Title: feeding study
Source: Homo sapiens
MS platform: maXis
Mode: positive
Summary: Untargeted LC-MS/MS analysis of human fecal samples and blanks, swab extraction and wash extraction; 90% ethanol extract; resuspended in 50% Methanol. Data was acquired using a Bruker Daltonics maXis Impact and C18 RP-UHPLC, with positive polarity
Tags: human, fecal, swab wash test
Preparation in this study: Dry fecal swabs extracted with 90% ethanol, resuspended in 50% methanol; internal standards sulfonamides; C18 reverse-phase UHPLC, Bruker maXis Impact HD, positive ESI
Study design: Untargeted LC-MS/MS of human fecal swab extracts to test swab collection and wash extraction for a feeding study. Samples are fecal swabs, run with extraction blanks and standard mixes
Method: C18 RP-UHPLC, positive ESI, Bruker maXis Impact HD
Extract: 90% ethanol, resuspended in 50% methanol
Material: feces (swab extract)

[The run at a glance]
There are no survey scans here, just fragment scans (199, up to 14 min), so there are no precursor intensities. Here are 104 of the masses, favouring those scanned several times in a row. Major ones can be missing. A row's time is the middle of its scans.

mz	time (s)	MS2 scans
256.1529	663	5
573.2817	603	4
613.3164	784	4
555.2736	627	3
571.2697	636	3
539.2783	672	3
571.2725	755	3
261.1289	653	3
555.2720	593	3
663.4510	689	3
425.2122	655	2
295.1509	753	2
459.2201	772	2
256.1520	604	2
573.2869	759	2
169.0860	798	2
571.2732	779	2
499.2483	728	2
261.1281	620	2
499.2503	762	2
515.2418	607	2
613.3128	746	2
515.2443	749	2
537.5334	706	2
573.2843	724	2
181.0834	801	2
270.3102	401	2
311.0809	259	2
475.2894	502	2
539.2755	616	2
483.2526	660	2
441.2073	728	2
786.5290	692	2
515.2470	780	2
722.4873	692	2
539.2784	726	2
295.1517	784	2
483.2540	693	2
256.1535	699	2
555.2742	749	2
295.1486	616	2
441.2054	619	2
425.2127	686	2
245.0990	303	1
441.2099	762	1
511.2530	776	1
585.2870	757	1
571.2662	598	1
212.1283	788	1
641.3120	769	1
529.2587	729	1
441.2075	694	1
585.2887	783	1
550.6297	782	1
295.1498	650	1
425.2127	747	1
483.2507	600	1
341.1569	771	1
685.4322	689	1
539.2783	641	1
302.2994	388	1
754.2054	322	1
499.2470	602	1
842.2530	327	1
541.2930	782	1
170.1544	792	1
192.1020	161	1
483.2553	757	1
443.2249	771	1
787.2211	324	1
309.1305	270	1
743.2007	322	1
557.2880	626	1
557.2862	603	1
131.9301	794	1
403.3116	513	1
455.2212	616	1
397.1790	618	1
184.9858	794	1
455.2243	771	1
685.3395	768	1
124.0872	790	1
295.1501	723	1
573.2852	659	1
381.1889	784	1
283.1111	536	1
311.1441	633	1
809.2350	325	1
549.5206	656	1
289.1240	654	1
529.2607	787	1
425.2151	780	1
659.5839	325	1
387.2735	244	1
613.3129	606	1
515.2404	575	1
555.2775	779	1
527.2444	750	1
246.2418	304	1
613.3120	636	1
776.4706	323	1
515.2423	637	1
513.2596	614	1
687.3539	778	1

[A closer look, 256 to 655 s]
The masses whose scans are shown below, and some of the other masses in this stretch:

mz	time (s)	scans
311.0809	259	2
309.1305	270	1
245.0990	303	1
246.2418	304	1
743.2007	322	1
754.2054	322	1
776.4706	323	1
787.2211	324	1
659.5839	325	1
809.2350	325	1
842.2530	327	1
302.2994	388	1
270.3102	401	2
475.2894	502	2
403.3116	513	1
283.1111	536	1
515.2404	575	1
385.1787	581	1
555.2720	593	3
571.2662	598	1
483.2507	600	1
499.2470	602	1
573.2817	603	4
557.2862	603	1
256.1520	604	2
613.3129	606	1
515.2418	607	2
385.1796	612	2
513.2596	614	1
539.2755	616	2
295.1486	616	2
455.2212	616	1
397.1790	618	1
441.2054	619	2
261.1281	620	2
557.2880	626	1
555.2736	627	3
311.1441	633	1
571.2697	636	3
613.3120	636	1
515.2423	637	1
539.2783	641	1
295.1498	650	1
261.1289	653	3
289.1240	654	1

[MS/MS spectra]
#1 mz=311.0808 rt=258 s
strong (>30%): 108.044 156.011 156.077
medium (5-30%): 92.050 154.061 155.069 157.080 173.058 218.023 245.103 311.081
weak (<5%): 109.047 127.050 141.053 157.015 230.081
[M+H]+ of C12H14N4O4S, probably Sulfadimethoxine, COc1cc(NS(=O)(=O)c2ccc(N)cc2)nc(OC)n1.
Structure candidates for C12H14N4O4S [M+H]+, most likely first:
Sulfadimethoxine, COc1cc(NS(=O)(=O)c2ccc(N)cc2)nc(OC)n1 79%
sulphamoprine, COc1cc(OC)nc(NS(=O)(=O)c2ccc(N)cc2)n1 9%
Sulfadoxine, COc1ncnc(NS(=O)(=O)c2ccc(N)cc2)c1OC 5%
something else 7%
Peaks:
92.050 C6H6N+
108.044 C6H6NO+
154.061 C6H8N3O2+
156.011 C6H6NO2S+
156.077 C6H10N3O2+
218.023 C6H8N3O4S+
245.103 C12H13N4O2+
311.081 C12H15N4O4S+ (precursor)

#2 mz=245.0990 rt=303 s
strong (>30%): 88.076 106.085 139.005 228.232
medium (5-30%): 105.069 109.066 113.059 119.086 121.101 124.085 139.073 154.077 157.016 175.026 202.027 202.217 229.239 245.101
Low-mass fragments fit 119.086 C9H11+, 106.085 C4H12NO2+, 88.076 C4H10NO+.

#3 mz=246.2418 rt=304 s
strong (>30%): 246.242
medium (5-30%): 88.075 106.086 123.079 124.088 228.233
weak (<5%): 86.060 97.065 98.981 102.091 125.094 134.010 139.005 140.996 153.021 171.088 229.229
Ion formula probably C14H32NO2+.

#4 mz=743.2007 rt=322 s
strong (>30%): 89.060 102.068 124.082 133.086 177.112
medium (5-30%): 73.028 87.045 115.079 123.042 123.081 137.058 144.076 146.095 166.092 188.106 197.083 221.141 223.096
Low-mass fragments fit 89.060 C4H9O2+, 87.045 C4H7O2+, 73.028 C3H5O2+.

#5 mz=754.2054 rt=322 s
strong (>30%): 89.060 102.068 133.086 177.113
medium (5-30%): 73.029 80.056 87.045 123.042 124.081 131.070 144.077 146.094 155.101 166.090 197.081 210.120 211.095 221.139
Low-mass fragments fit 89.060 C4H9O2+, 87.045 C4H7O2+, 73.029 C3H5O2+.

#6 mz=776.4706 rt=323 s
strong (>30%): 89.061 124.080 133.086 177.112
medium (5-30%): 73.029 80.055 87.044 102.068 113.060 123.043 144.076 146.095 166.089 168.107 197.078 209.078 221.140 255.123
Low-mass fragments fit 89.061 C4H9O2+, 87.044 C4H7O2+, 73.029 C3H5O2+.

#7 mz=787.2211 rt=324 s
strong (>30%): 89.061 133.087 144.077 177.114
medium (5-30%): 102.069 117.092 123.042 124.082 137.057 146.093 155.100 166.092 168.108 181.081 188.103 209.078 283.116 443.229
Low-mass fragments fit 89.061 C4H9O2+.

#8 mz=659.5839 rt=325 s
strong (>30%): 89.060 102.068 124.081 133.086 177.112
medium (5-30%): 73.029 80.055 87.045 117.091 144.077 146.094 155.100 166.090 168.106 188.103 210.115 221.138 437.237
Low-mass fragments fit 89.060 C4H9O2+, 87.045 C4H7O2+, 73.029 C3H5O2+.

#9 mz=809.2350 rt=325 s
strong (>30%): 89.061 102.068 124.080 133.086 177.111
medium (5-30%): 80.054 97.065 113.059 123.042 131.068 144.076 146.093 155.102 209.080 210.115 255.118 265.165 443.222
Low-mass fragments fit 89.061 C4H9O2+.

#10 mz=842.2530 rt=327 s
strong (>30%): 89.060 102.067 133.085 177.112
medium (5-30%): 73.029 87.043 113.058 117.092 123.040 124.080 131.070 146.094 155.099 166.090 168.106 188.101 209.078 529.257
Low-mass fragments fit 89.060 C4H9O2+, 87.043 C4H7O2+, 73.029 C3H5O2+.

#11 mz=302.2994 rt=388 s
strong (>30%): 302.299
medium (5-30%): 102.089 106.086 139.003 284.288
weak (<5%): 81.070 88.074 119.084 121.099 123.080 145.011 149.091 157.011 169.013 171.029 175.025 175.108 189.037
Precursor loses H2O to 284.288.

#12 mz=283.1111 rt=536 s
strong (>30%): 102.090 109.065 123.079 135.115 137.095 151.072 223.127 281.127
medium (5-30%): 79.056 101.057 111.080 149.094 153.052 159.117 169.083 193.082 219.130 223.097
Low-mass fragments fit 159.117 C12H15+, 79.056 C6H7+.

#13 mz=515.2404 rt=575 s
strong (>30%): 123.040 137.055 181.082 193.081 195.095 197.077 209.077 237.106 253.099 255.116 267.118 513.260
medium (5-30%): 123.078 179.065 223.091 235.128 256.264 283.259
Ion formula probably C21H35N6O9+. The call may need more than this one scan.
Peaks:
283.259 C14H31N6+

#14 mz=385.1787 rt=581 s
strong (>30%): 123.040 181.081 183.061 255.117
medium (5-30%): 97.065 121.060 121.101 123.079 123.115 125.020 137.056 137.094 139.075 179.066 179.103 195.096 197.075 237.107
No annotation.

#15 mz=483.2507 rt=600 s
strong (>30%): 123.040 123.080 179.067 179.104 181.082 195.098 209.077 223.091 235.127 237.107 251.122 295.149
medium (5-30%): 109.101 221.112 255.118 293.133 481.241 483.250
Unknown.

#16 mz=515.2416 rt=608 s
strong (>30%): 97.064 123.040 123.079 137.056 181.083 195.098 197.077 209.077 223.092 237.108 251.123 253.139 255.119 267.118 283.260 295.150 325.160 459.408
Ion formula probably C21H35N6O9+. The call may need more than this one scan.
Peaks:
97.064 C6H9O+
283.260 C14H31N6+

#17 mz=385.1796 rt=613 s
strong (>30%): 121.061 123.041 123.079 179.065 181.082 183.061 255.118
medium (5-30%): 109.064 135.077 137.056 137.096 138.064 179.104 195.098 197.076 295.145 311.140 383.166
Not annotated.

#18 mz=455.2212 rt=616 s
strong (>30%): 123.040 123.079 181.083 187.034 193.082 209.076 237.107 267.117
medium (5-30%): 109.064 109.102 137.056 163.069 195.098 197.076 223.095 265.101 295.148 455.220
Ion C21H36NaO9+, likely [M+Na]+ of C21H36O9; structure open. This scan alone may not settle the call.
Peaks:
109.064 C7H9O+
109.102 C8H13+
455.220 C21H36NaO9+ (precursor)

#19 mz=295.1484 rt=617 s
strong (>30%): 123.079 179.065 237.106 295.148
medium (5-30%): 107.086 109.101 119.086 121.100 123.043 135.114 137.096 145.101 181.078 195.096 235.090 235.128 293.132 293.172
Ion formula probably C12H19N6O3+. The call may need more than this one scan.

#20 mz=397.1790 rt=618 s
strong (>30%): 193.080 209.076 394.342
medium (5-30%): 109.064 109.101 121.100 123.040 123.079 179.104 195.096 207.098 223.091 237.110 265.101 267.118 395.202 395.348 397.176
Ion formula probably C18H30NaO8+. This scan alone may not settle the call. Some main peaks are unassigned, so the spectrum may be mixed.

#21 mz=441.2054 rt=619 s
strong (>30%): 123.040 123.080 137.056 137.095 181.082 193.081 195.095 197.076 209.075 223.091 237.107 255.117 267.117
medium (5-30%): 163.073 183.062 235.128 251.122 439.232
Ion formula probably C20H34NaO9+. This scan alone may not settle the call.
Peaks:
163.073 C8H12NaO2+

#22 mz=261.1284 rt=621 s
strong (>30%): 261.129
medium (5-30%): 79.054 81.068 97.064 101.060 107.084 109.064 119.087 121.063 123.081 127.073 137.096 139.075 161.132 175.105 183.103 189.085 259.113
The ion is C19H17O+. This scan alone may not settle the call.

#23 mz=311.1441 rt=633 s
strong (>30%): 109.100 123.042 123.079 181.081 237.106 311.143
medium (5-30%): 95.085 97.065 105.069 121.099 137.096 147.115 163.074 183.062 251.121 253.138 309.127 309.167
Ion formula probably C14H24NaO6+.
Peaks:
97.065 C6H9O+
137.096 C9H13O+

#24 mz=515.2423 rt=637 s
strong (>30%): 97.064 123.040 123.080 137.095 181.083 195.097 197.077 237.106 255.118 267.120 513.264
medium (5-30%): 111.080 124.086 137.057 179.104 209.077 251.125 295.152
Ion formula probably C21H35N6O9+. The call may need more than this one scan.
Peaks:
97.064 C6H9O+
111.080 C7H11O+
137.095 C9H13O+

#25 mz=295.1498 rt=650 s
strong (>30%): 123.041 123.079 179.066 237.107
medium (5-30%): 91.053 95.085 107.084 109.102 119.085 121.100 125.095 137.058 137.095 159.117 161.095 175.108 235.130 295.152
Ion formula probably C14H24NaO5+. This scan alone may not settle the call.
Peaks:
109.102 C8H13+
119.085 C9H11+
159.117 C12H15+
175.108 C10H16NaO+

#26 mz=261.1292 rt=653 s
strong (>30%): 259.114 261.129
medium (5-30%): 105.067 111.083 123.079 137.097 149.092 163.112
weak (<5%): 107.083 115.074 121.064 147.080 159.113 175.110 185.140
The ion is C19H17O+. This scan alone may not settle the call.

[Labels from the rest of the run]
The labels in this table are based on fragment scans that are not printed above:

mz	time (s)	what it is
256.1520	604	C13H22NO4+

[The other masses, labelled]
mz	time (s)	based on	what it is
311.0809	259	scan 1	likely Sulfadimethoxine, C12H14N4O4S [M+H]+, often an added standard
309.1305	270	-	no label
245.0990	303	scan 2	no label
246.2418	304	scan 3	tentatively C14H32NO2+
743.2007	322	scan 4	no label
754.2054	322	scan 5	no label
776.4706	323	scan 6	no label
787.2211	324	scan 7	no label
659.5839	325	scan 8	no label
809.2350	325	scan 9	no label
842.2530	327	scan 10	no label
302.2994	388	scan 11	no label
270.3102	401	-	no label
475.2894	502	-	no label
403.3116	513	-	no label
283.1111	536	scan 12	no label
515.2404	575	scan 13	tentatively C21H35N6O9+
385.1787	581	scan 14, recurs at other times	no label (perhaps background, or a peak's tail)
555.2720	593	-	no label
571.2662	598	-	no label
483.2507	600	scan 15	no label
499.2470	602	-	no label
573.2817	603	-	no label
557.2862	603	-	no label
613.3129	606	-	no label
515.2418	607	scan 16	tentatively C21H35N6O9+
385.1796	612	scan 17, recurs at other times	no label (perhaps background, or a peak's tail)
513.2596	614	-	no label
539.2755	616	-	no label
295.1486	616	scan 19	tentatively C12H19N6O3+
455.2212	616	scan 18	probably C21H36O9 [M+Na]+
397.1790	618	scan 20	tentatively C18H30NaO8+ (the spectrum may be mixed)
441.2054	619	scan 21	tentatively C20H34NaO9+
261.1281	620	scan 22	probably C19H17O+
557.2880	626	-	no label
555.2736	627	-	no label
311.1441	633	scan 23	tentatively C14H24NaO6+
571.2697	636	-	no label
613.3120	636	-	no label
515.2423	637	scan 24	tentatively C21H35N6O9+
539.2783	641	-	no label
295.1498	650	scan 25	tentatively C14H24NaO5+
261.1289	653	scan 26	probably C19H17O+
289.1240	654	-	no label